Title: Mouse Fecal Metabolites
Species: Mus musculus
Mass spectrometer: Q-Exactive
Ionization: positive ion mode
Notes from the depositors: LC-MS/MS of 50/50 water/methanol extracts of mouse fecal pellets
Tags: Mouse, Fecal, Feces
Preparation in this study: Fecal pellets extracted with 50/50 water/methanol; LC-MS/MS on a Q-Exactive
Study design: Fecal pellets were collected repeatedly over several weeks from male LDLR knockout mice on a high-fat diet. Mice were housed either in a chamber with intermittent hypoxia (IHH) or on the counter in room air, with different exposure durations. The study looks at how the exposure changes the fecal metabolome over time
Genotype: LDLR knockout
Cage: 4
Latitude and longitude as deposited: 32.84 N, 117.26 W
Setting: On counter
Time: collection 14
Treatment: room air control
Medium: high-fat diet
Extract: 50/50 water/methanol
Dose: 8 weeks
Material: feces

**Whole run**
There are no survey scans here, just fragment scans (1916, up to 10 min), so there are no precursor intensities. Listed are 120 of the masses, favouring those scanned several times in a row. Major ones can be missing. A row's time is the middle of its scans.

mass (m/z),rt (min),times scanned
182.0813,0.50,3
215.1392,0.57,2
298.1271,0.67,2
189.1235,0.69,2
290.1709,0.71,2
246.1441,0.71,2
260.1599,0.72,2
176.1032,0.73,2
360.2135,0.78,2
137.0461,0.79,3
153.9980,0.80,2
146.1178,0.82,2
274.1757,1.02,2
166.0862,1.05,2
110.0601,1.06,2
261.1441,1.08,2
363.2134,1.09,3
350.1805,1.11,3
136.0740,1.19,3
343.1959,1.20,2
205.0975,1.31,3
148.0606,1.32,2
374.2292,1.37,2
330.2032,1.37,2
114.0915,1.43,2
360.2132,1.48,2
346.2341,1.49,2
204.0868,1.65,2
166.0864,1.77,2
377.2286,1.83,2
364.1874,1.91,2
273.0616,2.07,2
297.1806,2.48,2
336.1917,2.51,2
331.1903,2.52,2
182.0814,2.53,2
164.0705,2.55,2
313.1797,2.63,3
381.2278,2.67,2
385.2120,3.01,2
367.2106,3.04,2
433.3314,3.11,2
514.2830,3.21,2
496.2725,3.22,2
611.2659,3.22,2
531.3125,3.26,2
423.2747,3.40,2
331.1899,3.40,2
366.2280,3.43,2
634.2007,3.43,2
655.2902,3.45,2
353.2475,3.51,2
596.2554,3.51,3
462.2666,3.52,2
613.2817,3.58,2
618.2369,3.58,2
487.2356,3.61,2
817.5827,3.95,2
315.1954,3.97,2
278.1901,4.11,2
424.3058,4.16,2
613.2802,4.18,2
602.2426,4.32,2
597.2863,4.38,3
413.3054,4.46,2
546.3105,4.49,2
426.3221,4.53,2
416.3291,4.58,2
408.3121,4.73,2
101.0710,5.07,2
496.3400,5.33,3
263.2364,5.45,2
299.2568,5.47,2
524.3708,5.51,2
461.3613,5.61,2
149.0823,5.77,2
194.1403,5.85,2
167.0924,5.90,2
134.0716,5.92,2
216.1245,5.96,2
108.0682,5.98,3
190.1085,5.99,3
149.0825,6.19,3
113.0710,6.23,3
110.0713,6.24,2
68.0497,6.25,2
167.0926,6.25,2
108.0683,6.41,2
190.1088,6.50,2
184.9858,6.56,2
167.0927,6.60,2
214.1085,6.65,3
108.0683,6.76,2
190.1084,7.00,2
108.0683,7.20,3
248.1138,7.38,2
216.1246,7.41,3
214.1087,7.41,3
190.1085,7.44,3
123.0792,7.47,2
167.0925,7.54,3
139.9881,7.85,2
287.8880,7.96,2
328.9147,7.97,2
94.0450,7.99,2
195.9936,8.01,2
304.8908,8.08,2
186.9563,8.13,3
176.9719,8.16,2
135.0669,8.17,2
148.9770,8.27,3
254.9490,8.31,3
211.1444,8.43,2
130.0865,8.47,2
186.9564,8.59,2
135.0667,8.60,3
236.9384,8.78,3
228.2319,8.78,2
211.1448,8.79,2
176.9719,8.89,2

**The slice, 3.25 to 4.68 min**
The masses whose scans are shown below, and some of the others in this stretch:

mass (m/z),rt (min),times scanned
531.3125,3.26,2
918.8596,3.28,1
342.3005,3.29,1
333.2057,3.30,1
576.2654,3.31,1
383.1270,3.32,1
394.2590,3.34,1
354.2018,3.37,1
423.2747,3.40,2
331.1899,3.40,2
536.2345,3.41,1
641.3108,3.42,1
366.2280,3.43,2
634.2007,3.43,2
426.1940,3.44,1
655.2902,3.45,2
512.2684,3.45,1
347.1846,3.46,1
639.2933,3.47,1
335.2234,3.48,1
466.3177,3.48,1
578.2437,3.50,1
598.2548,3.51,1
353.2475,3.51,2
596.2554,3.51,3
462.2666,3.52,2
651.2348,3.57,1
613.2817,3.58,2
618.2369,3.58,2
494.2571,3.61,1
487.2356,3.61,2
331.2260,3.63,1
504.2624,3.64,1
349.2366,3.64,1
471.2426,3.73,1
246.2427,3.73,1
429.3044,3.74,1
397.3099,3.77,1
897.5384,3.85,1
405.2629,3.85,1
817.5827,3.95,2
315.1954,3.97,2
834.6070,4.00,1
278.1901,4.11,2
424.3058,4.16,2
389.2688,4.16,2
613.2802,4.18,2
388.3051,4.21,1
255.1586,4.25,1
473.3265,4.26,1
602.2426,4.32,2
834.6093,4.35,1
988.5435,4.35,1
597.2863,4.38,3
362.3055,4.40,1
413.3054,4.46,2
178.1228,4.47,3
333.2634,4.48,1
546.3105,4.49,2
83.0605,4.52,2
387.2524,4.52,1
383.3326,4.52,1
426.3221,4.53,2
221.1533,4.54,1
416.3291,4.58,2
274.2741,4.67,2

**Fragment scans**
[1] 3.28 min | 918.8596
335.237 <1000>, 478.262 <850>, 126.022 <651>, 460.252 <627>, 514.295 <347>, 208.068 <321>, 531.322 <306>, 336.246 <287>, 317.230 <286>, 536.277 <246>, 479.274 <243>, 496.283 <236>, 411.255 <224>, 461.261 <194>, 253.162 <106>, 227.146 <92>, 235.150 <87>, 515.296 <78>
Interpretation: Formula: undetermined. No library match.

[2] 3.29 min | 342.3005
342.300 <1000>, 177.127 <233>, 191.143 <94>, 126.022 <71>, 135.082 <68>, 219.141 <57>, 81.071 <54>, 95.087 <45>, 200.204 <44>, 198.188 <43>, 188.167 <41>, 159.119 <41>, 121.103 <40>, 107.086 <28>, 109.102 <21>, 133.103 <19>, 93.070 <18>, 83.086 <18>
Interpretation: The ion is C20H40NO3+. This scan alone may not settle the call.

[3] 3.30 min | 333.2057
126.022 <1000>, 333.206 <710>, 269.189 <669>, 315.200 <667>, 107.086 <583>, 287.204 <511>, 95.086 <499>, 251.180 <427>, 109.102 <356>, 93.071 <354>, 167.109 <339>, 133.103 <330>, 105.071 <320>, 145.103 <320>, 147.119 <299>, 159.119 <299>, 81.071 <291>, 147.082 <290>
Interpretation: The ion is C20H29O4+. This scan alone may not settle the call.

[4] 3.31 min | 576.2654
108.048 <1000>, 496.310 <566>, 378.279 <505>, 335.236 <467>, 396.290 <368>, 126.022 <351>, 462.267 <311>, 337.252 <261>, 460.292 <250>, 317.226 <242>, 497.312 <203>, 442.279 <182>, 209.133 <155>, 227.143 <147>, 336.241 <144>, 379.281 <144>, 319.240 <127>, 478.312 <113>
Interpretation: Ion formula probably C27H46NO8S2+. Estimated probability 0.80. Class: Steroids and steroid derivatives.
Fragment ions: 496.310 C27H46NO5S+ | 462.267 C26H40NO4S+ | 396.290 C26H38NO2+ | 378.279 C26H36NO+ | 337.252 C24H33O+ | 335.236 C24H31O+ | 319.240 C24H31+ | 317.226 C24H29+ | 227.143 C16H19O+ | 209.133 C16H17+ | 126.022 C2H8NO3S+ | 108.048 C3H10NOS+

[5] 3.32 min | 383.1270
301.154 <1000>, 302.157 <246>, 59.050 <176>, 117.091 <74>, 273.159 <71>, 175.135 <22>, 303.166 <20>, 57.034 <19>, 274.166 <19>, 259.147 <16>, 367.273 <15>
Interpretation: Fragments with one fitting formula: 59.050 C3H7O+. Candidate ion formulas, none certain: C17H23N2O6S+, score 0.39. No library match.

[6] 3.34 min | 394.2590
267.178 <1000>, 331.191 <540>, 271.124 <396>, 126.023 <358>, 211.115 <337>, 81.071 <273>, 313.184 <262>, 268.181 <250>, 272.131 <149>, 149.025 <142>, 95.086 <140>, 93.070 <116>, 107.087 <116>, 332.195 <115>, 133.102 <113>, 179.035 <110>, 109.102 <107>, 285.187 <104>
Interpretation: The ion is C22H36NO5+. This scan alone may not settle the call. Much of the strong signal is not assigned to this ion.

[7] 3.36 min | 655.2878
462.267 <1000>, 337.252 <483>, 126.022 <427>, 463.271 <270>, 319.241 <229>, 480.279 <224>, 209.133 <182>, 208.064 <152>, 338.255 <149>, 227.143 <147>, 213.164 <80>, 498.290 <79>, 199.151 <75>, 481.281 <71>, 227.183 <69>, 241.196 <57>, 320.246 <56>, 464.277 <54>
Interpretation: Likely formula C28H47NO11S2 ([M+NH4]+, ion C28H51N2O11S2+). Estimated probability 0.75. Class: Steroids and steroid derivatives.
Fragment ions: 241.196 C18H25+ | 227.183 C14H27S+ | 227.143 C16H19O+ | 213.164 C16H21+ | 208.064 C7H14NO4S+ | 199.151 C12H23S+ | 126.022 C2H8NO3S+

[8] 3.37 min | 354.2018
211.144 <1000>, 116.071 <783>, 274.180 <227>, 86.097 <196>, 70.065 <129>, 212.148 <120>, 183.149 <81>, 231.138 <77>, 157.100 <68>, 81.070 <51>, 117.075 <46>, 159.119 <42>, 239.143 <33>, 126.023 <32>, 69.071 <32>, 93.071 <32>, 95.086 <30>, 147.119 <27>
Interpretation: Likely formula C17H27N3O5 ([M+H]+, ion C17H28N3O5+). Estimated probability 0.73.
Fragment ions: 231.138 C15H19O2+ | 211.144 C11H19N2O2+ | 183.149 C10H19N2O+ | 157.100 C12H13+ | 116.071 C5H10NO2+ | 86.097 C5H12N+ | 81.070 C6H9+ | 70.065 C4H8N+

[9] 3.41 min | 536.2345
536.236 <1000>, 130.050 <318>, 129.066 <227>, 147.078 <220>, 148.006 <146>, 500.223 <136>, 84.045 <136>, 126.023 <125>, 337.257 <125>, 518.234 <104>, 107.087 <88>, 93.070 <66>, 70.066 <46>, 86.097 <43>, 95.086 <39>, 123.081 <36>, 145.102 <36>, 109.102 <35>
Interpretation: Fragments with one fitting formula: 130.050 C5H8NO3+, 129.066 C5H9N2O2+, 123.081 C8H11O+, 109.102 C8H13+, 95.086 C7H11+, 93.070 C7H9+, 86.097 C5H12N+, 84.045 C4H6NO+, 70.066 C4H8N+. Commonly read as 84.045 (glutamate or glutamine fragment), though other structures fit. Formula: undetermined. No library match.

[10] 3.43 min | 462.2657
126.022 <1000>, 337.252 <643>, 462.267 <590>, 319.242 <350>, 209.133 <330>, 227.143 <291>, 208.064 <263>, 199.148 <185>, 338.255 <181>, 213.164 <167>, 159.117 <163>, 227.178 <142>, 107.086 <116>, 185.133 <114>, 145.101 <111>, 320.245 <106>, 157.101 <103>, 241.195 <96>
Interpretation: Ion formula probably C26H40NO4S+. Possibly formed in the source. Estimated probability 0.64.
Fragment ions: 462.267 C26H40NO4S+ (precursor) | 337.252 C24H33O+ | 319.242 C24H31+ | 241.195 C18H25+ | 227.178 C17H23+ | 227.143 C16H19O+ | 213.164 C16H21+ | 209.133 C16H17+ | 208.064 C7H14NO4S+ | 199.148 C15H19+ | 185.133 C14H17+ | 159.117 C12H15+ | 157.101 C12H13+ | 145.101 C11H13+ | 126.022 C2H8NO3S+ | 107.086 C8H11+

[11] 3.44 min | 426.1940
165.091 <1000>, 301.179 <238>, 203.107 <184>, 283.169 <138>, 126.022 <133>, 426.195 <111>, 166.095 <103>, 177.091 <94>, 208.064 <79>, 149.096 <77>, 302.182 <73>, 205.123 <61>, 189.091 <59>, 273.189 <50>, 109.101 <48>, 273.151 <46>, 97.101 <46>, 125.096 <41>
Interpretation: Likely formula C21H31NO6S ([M+H]+, ion C21H32NO6S+). Estimated probability 0.83.
Fragment ions: 426.195 C21H32NO6S+ (precursor) | 301.179 C19H25O3+ | 283.169 C19H23O2+ | 273.189 C15H29O2S+ | 273.151 C14H25O3S+ | 208.064 C7H14NO4S+ | 205.123 C13H17O2+ | 203.107 C13H15O2+ | 189.091 C12H13O2+ | 177.091 C11H13O2+ | 165.091 C10H13O2+ | 149.096 C10H13O+ | 126.022 C2H8NO3S+ | 125.096 C8H13O+ | 109.101 C8H13+ | 97.101 C7H13+

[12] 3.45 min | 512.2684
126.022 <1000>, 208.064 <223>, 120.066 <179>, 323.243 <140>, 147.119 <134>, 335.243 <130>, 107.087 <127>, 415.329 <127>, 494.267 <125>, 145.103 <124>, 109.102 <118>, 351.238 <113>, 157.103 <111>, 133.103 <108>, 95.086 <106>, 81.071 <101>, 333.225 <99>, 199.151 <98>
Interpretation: Likely formula C26H41NO7S ([M+H]+, ion C26H42NO7S+). Estimated probability 0.80. Class: Steroids and steroid derivatives.
Fragment ions: 351.238 C17H35O7+ | 335.243 C17H35O6+ | 323.243 C16H35O6+ | 208.064 C7H14NO4S+ | 199.151 C12H23S+ | 126.022 C2H8NO3S+ | 120.066 C4H10NO3+ | 95.086 C7H11+ | 81.071 C6H9+

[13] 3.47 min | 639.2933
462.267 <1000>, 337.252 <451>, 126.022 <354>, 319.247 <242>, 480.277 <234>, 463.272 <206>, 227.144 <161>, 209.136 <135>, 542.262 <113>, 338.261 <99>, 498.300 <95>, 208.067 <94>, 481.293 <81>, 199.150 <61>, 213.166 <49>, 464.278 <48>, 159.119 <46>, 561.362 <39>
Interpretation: Ion formula probably C28H51N2O10S2+. Estimated probability 0.59.
Ranked candidates for C28H50N2O10S2 [M+H]+: CC(CCC(=O)NCCS(=O)(=O)O)C1CCC2C3C(O)CC4CC(OS(=O)(=O)OCCN)CCC4(C)C3CC(O)C12C (in silico) 0.10 | something else 0.90
Fragment ions: 542.262 C27H44NO6S2+ | 480.277 C26H42NO5S+ | 462.267 C26H40NO4S+ | 227.144 C16H19O+ | 209.136 C13H21S+ | 126.022 C2H8NO3S+

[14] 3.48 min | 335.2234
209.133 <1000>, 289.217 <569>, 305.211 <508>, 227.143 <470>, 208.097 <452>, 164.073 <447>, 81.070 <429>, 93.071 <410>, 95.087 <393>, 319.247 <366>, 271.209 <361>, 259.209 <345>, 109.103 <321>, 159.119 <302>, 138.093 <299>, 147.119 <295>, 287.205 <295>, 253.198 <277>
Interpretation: Ion formula probably C20H31O4+. This scan alone may not settle the call. Much of the strong signal is not assigned to this ion.

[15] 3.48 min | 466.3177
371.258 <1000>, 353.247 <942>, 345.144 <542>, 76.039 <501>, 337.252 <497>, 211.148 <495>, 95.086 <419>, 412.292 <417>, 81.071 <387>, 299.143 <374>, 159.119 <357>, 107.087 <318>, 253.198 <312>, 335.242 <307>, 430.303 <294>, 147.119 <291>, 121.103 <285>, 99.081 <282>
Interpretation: [M+H]+ of C26H43NO6; a weak lead is glycohyocholic acid, CC(CCC(=O)NCC(=O)O)C1CCC2C3C(O)C(O)C4CC(O)CCC4(C)C3CCC12C or something close to it. Estimated probability 0.69. Class: Steroids and steroid derivatives. This scan alone may not settle the call.
Fragment ions: 371.258 C24H35O3+ | 353.247 C24H33O2+ | 337.252 C24H33O+ | 335.242 C17H35O6+ | 211.148 C16H19+ | 107.087 C8H11+ | 99.081 C6H11O+ | 95.086 C7H11+ | 81.071 C6H9+ | 76.039 C2H6NO2+

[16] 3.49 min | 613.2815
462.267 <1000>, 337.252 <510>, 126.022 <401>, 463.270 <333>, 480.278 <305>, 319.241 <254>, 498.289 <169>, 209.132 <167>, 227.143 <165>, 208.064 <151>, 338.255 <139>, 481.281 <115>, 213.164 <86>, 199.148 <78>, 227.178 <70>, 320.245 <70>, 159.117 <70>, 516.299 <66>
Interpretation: [M+NH4]+ of C26H45NO10S2; a weak lead is 3-Sulfocholyltaurine, CC(CCC(=O)NCCS(=O)(=O)O)C1CCC2C3C(O)CC4CC(OS(=O)(=O)O)CCC4(C)C3CC(O)C12C or something close to it. Estimated probability 0.52. Class: Steroids and steroid derivatives.
Ranked candidates for C26H45NO10S2 [M+NH4]+: 3-Sulfocholyltaurine, CC(CCC(=O)NCCS(=O)(=O)O)C1CCC2C3C(O)CC4CC(OS(=O)(=O)O)CCC4(C)C3CC(O)C12C 0.28 | CC(CCC(=O)NCCS(=O)(=O)O)C1CCC2C3C(OS(=O)(=O)O)CC4CC(O)CCC4(C)C3CC(O)C12C 0.14 | CC(CCC(=O)NCCS(=O)(=O)O)C1CCC2C3C(O)CC4CC(O)CCC4(C)C3CC(OS(=O)(=O)O)C12C (in silico) 0.03 | something else 0.55
Fragment ions: 516.299 C26H46NO7S+ | 480.278 C22H42NO10+ | 227.143 C16H19O+ | 213.164 C16H21+ | 208.064 C7H14NO4S+ | 199.148 C15H19+ | 159.117 C12H15+ | 126.022 C2H8NO3S+

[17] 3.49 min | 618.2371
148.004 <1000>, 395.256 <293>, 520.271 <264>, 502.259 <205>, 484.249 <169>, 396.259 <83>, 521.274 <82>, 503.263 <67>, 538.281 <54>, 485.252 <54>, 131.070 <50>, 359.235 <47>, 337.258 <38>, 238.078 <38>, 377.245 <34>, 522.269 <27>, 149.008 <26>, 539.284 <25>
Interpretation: Appears at about the same time as scan 16, and together they fit one molecule, C26H45NO10S2, as [M+NH4]+ there and [M+Na]+ here. [M+Na]+ of C26H45NO10S2; a weak lead is 3-Sulfocholyltaurine, CC(CCC(=O)NCCS(=O)(=O)O)C1CCC2C3C(O)CC4CC(OS(=O)(=O)O)CCC4(C)C3CC(O)C12C or something close to it. Estimated probability 0.52. Class: Steroids and steroid derivatives.
Ranked candidates for C26H45NO10S2 [M+Na]+: 3-Sulfocholyltaurine, CC(CCC(=O)NCCS(=O)(=O)O)C1CCC2C3C(O)CC4CC(OS(=O)(=O)O)CCC4(C)C3CC(O)C12C 0.14 | CC(CCC(=O)NCCS(=O)(=O)O)C1CCC2C3C(OS(=O)(=O)O)CC4CC(O)CCC4(C)C3CC(O)C12C 0.09 | CC(CCC(=O)NCCS(=O)(=O)O)C1CCC2C3C(OS(=O)(=O)O)C(O)C4CC(O)CCC4(C)C3CCC12C 0.07 | something else 0.70
Fragment ions: 538.281 C26H45NNaO7S+ | 520.271 C26H43NNaO6S+ | 148.004 C2H7NNaO3S+ | 131.070 C6H11O3+

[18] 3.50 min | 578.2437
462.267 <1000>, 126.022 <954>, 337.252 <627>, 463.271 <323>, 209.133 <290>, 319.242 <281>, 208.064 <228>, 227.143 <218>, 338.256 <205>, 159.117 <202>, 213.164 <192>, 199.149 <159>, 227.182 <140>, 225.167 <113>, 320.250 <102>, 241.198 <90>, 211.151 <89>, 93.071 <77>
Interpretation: Comes out with scan 16, and together they fit one molecule, C26H45NO10S2, as [M+NH4]+ there and [M+H-H2O]+ here. [M+H-H2O]+ of C26H45NO10S2; a weak lead is 3-Sulfocholyltaurine, CC(CCC(=O)NCCS(=O)(=O)O)C1CCC2C3C(O)CC4CC(OS(=O)(=O)O)CCC4(C)C3CC(O)C12C or something close to it. Estimated probability 0.52. Class: Steroids and steroid derivatives.
Ranked candidates: 3-Sulfocholyltaurine, CC(CCC(=O)NCCS(=O)(=O)O)C1CCC2C3C(O)CC4CC(OS(=O)(=O)O)CCC4(C)C3CC(O)C12C as [M+H-H2O]+ 0.20 | CC(CCC(=O)NCCS(=O)(=O)O)C1CCC2C3C(OS(=O)(=O)O)CC4CC(O)CCC4(C)C3CC(O)C12C as [M+H-H2O]+ 0.07 | CC(CCC(=O)NCCS(=O)(=O)O)C1CCC2C3C(O)C=C4CC(OS(=O)(=O)O)CCC4(C)C3CCC12C as [M+H]+ 0.06 | something else 0.67
Fragment ions: 337.252 C24H33O+ | 320.250 C24H32+• | 319.242 C24H31+ | 241.198 C15H29S+ | 227.182 C14H27S+ | 227.143 C16H19O+ | 225.167 C14H25S+ | 213.164 C16H21+ | 211.151 C13H23S+ | 209.133 C16H17+ | 208.064 C7H14NO4S+ | 199.149 C15H19+ | 159.117 C12H15+ | 126.022 C2H8NO3S+ | 93.071 C7H9+

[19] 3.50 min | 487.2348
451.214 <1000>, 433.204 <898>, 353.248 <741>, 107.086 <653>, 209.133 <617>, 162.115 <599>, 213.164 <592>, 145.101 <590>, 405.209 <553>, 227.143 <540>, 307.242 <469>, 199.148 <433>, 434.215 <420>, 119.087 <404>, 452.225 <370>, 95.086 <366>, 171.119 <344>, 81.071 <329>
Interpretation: Mass differences fit 2 H2O to 451.214, 3 H2O to 433.204. Fragments with one fitting formula: 145.101 C11H13+, 107.086 C8H11+, 95.086 C7H11+, 81.071 C6H9+. Formula: undetermined. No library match.

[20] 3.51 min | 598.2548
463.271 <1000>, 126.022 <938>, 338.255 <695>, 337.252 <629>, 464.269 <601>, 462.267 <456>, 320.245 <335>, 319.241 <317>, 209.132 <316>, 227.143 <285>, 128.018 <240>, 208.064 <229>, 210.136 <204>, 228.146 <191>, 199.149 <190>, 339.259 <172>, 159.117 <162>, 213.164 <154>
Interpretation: Fragments with one fitting formula: 159.117 C12H15+. Formula: undetermined. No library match.

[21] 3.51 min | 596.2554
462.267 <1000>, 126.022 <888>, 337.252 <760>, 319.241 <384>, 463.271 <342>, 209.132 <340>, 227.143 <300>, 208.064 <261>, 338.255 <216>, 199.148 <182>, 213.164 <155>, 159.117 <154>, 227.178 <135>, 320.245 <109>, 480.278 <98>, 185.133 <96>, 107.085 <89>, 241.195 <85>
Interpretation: Comes out with scan 16, and together they fit one molecule, C26H45NO10S2, as [M+NH4]+ there and [M+H]+ here. [M+H]+ of C26H45NO10S2; a weak lead is 3-Sulfocholyltaurine, CC(CCC(=O)NCCS(=O)(=O)O)C1CCC2C3C(O)CC4CC(OS(=O)(=O)O)CCC4(C)C3CC(O)C12C or something close to it. Estimated probability 0.52. Class: Steroids and steroid derivatives.
Ranked candidates for C26H45NO10S2 [M+H]+: 3-Sulfocholyltaurine, CC(CCC(=O)NCCS(=O)(=O)O)C1CCC2C3C(O)CC4CC(OS(=O)(=O)O)CCC4(C)C3CC(O)C12C 0.40 | CC(CCC(=O)NCCS(=O)(=O)O)C1CCC2C3C(OS(=O)(=O)O)CC4CC(O)CCC4(C)C3CC(O)C12C 0.13 | CC(CCC(=O)NCCS(=O)(=O)O)C1CCC2C3C(OS(=O)(=O)O)C(O)C4CC(O)CCC4(C)C3CCC12C 0.06 | something else 0.41
Fragment ions: 480.278 C22H42NO10+ | 462.267 C22H40NO9+ | 337.252 C24H33O+ | 319.241 C24H31+ | 241.195 C18H25+ | 227.178 C17H23+ | 227.143 C16H19O+ | 213.164 C16H21+ | 209.132 C16H17+ | 208.064 C7H14NO4S+ | 199.148 C15H19+ | 185.133 C14H17+ | 159.117 C12H15+ | 126.022 C2H8NO3S+ | 107.085 C8H11+

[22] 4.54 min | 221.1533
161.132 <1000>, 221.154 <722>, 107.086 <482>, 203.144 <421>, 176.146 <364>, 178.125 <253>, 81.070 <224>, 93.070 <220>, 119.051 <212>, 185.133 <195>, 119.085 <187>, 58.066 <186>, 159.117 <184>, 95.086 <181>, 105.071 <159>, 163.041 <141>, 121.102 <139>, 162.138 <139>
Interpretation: Likely formula C14H20O2 ([M+H]+, ion C14H21O2+). Estimated probability 0.71.
Fragment ions: 221.154 C14H21O2+ (precursor) | 203.144 C14H19O+ | 185.133 C14H17+ | 161.132 C12H17+ | 159.117 C12H15+ | 119.085 C9H11+ | 107.086 C8H11+ | 95.086 C7H11+ | 93.070 C7H9+ | 81.070 C6H9+

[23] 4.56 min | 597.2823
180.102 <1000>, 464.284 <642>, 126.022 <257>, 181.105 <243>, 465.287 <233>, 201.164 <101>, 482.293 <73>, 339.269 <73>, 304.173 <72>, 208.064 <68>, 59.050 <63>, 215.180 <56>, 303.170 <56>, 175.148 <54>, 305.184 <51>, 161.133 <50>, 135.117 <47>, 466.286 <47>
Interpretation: Fragments with one fitting formula: 161.133 C12H17+, 59.050 C3H7O+. Formula: undetermined. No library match.

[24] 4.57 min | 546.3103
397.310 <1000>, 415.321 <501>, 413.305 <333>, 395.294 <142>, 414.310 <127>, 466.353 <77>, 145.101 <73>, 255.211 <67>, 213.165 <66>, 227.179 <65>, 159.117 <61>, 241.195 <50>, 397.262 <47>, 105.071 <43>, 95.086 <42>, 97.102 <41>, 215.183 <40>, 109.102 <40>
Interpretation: Ion formula probably C27H48NO8S+. This scan alone may not settle the call.

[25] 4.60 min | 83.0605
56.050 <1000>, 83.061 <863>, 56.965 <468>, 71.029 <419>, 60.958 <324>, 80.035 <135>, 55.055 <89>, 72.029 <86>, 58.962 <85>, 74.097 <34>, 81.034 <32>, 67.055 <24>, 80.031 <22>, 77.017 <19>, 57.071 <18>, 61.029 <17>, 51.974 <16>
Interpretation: The ion is C4H7N2+. This scan alone may not settle the call.

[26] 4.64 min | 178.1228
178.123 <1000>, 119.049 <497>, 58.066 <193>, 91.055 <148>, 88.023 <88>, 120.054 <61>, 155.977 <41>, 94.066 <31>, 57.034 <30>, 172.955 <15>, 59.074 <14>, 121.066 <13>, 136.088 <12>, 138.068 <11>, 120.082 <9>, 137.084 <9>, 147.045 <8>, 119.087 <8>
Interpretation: The ion is C11H16NO+. This scan alone may not settle the call. Estimated probability 0.98.
Ranked candidates for C11H16NO [M]+: trimethyl(phenacyl)azanium, C[N+](C)(C)CC(=O)c1ccccc1 0.20 | (3-formylphenyl)methyl-trimethylazanium, C[N+](C)(C)Cc1cccc(C=O)c1 0.16 | (2-formylphenyl)methyl-trimethylazanium, C[N+](C)(C)Cc1ccccc1C=O 0.15 | (4-formylphenyl)methyl-trimethylazanium, C[N+](C)(C)Cc1ccc(C=O)cc1 0.03 | something else 0.46
Fragment ions: 178.123 C11H16NO+ (precursor) | 119.049 C8H7O+ | 91.055 C7H7+ | 58.066 C3H8N+ | 57.034 C3H5O+

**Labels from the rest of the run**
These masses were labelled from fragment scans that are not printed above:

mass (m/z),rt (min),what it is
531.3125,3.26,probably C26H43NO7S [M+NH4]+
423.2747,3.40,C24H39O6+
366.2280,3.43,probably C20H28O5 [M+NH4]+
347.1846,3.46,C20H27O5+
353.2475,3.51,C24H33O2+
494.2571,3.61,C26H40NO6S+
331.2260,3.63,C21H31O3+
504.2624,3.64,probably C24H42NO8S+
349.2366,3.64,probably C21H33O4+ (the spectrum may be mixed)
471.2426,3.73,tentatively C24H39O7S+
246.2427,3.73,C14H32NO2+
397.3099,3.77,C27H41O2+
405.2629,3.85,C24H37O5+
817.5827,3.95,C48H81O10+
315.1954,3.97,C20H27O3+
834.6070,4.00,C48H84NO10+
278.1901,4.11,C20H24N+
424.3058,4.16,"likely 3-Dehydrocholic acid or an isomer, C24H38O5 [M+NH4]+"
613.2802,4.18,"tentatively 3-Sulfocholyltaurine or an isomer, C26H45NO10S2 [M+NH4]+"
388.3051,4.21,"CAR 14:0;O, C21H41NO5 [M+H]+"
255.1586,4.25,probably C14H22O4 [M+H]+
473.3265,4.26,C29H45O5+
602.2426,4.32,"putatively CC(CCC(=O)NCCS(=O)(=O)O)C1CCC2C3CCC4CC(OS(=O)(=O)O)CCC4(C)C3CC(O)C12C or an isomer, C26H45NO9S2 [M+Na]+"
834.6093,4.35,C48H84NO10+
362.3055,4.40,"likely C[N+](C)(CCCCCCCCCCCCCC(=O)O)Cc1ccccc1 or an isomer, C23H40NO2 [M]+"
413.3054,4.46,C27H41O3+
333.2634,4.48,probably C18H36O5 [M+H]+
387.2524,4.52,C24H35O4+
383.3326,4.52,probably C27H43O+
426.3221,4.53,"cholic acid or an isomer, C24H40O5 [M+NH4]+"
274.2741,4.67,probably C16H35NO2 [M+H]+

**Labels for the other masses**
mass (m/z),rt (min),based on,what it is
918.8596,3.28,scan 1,not assigned
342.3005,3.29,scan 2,probably C20H40NO3+
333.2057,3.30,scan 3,probably C20H29O4+
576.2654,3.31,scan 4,tentatively C27H46NO8S2+
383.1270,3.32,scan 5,not assigned
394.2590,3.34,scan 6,probably C22H36NO5+ (the spectrum may be mixed)
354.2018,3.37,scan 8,probably C17H27N3O5 [M+H]+
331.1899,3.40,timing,probably [M+H-H2O]+ of the molecule that gives 366.2280 (C20H28O5)
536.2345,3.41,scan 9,not assigned
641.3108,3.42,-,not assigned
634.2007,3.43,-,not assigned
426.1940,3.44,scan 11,probably C21H31NO6S [M+H]+
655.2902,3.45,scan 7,probably C28H47NO11S2 [M+NH4]+
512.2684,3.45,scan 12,probably C26H41NO7S [M+H]+
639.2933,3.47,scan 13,tentatively C28H51N2O10S2+
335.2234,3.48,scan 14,tentatively C20H31O4+ (the spectrum may be mixed)
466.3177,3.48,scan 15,"tentatively glycohyocholic acid or an isomer, C26H43NO6 [M+H]+"
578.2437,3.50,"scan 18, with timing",probably [M+H-H2O]+ of the molecule that gives 596.2554 (tentatively 3-Sulfocholyltaurine or an isomer)
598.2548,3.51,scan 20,not assigned
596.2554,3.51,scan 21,"tentatively 3-Sulfocholyltaurine or an isomer, C26H45NO10S2 [M+H]+"
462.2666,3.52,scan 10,tentatively C26H40NO4S+
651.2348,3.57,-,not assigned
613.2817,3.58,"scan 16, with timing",probably [M+NH4]+ of the molecule that gives 596.2554 (tentatively 3-Sulfocholyltaurine or an isomer)
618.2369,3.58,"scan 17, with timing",probably [M+Na]+ of the molecule that gives 596.2554 (tentatively 3-Sulfocholyltaurine or an isomer)
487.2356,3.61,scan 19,not assigned
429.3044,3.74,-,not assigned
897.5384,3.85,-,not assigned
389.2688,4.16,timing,probably [M+H-H2O]+ of the molecule that gives 424.3058 (likely 3-Dehydrocholic acid or an isomer)
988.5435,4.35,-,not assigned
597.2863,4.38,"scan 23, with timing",probably [M+NH4]+ of the molecule that gives 602.2426 (C26H45NO9S2)
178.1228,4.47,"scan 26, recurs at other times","probably C11H16NO+ (perhaps background, or a peak's tail)"
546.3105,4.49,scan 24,tentatively C27H48NO8S+
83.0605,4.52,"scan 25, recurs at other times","probably C4H7N2+ (perhaps background, or a peak's tail)"
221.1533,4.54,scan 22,probably C14H20O2 [M+H]+
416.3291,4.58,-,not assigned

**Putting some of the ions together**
- At 3.43 min, 2 masses probably come from one molecule, C20H28O5: 366.2280 [M+NH4]+ and 331.1899 [M+H-H2O]+.
- At 3.51 min, 4 masses probably come from one molecule, tentatively 3-Sulfocholyltaurine or an isomer (C26H45NO10S2): 596.2554 [M+H]+, 618.2369 [M+Na]+, 613.2817 [M+NH4]+ and 578.2437 [M+H-H2O]+.
- At 4.16 min, 2 masses probably come from one molecule, likely 3-Dehydrocholic acid or an isomer (C24H38O5): 424.3058 [M+NH4]+ and 389.2688 [M+H-H2O]+.
- At 4.32 min, 2 masses probably come from one molecule, putatively CC(CCC(=O)NCCS(=O)(=O)O)C1CCC2C3CCC4CC(OS(=O)(=O)O)CCC4(C)C3CC(O)C12C or an isomer (C26H45NO9S2): 602.2426 [M+Na]+ and 597.2863 [M+NH4]+.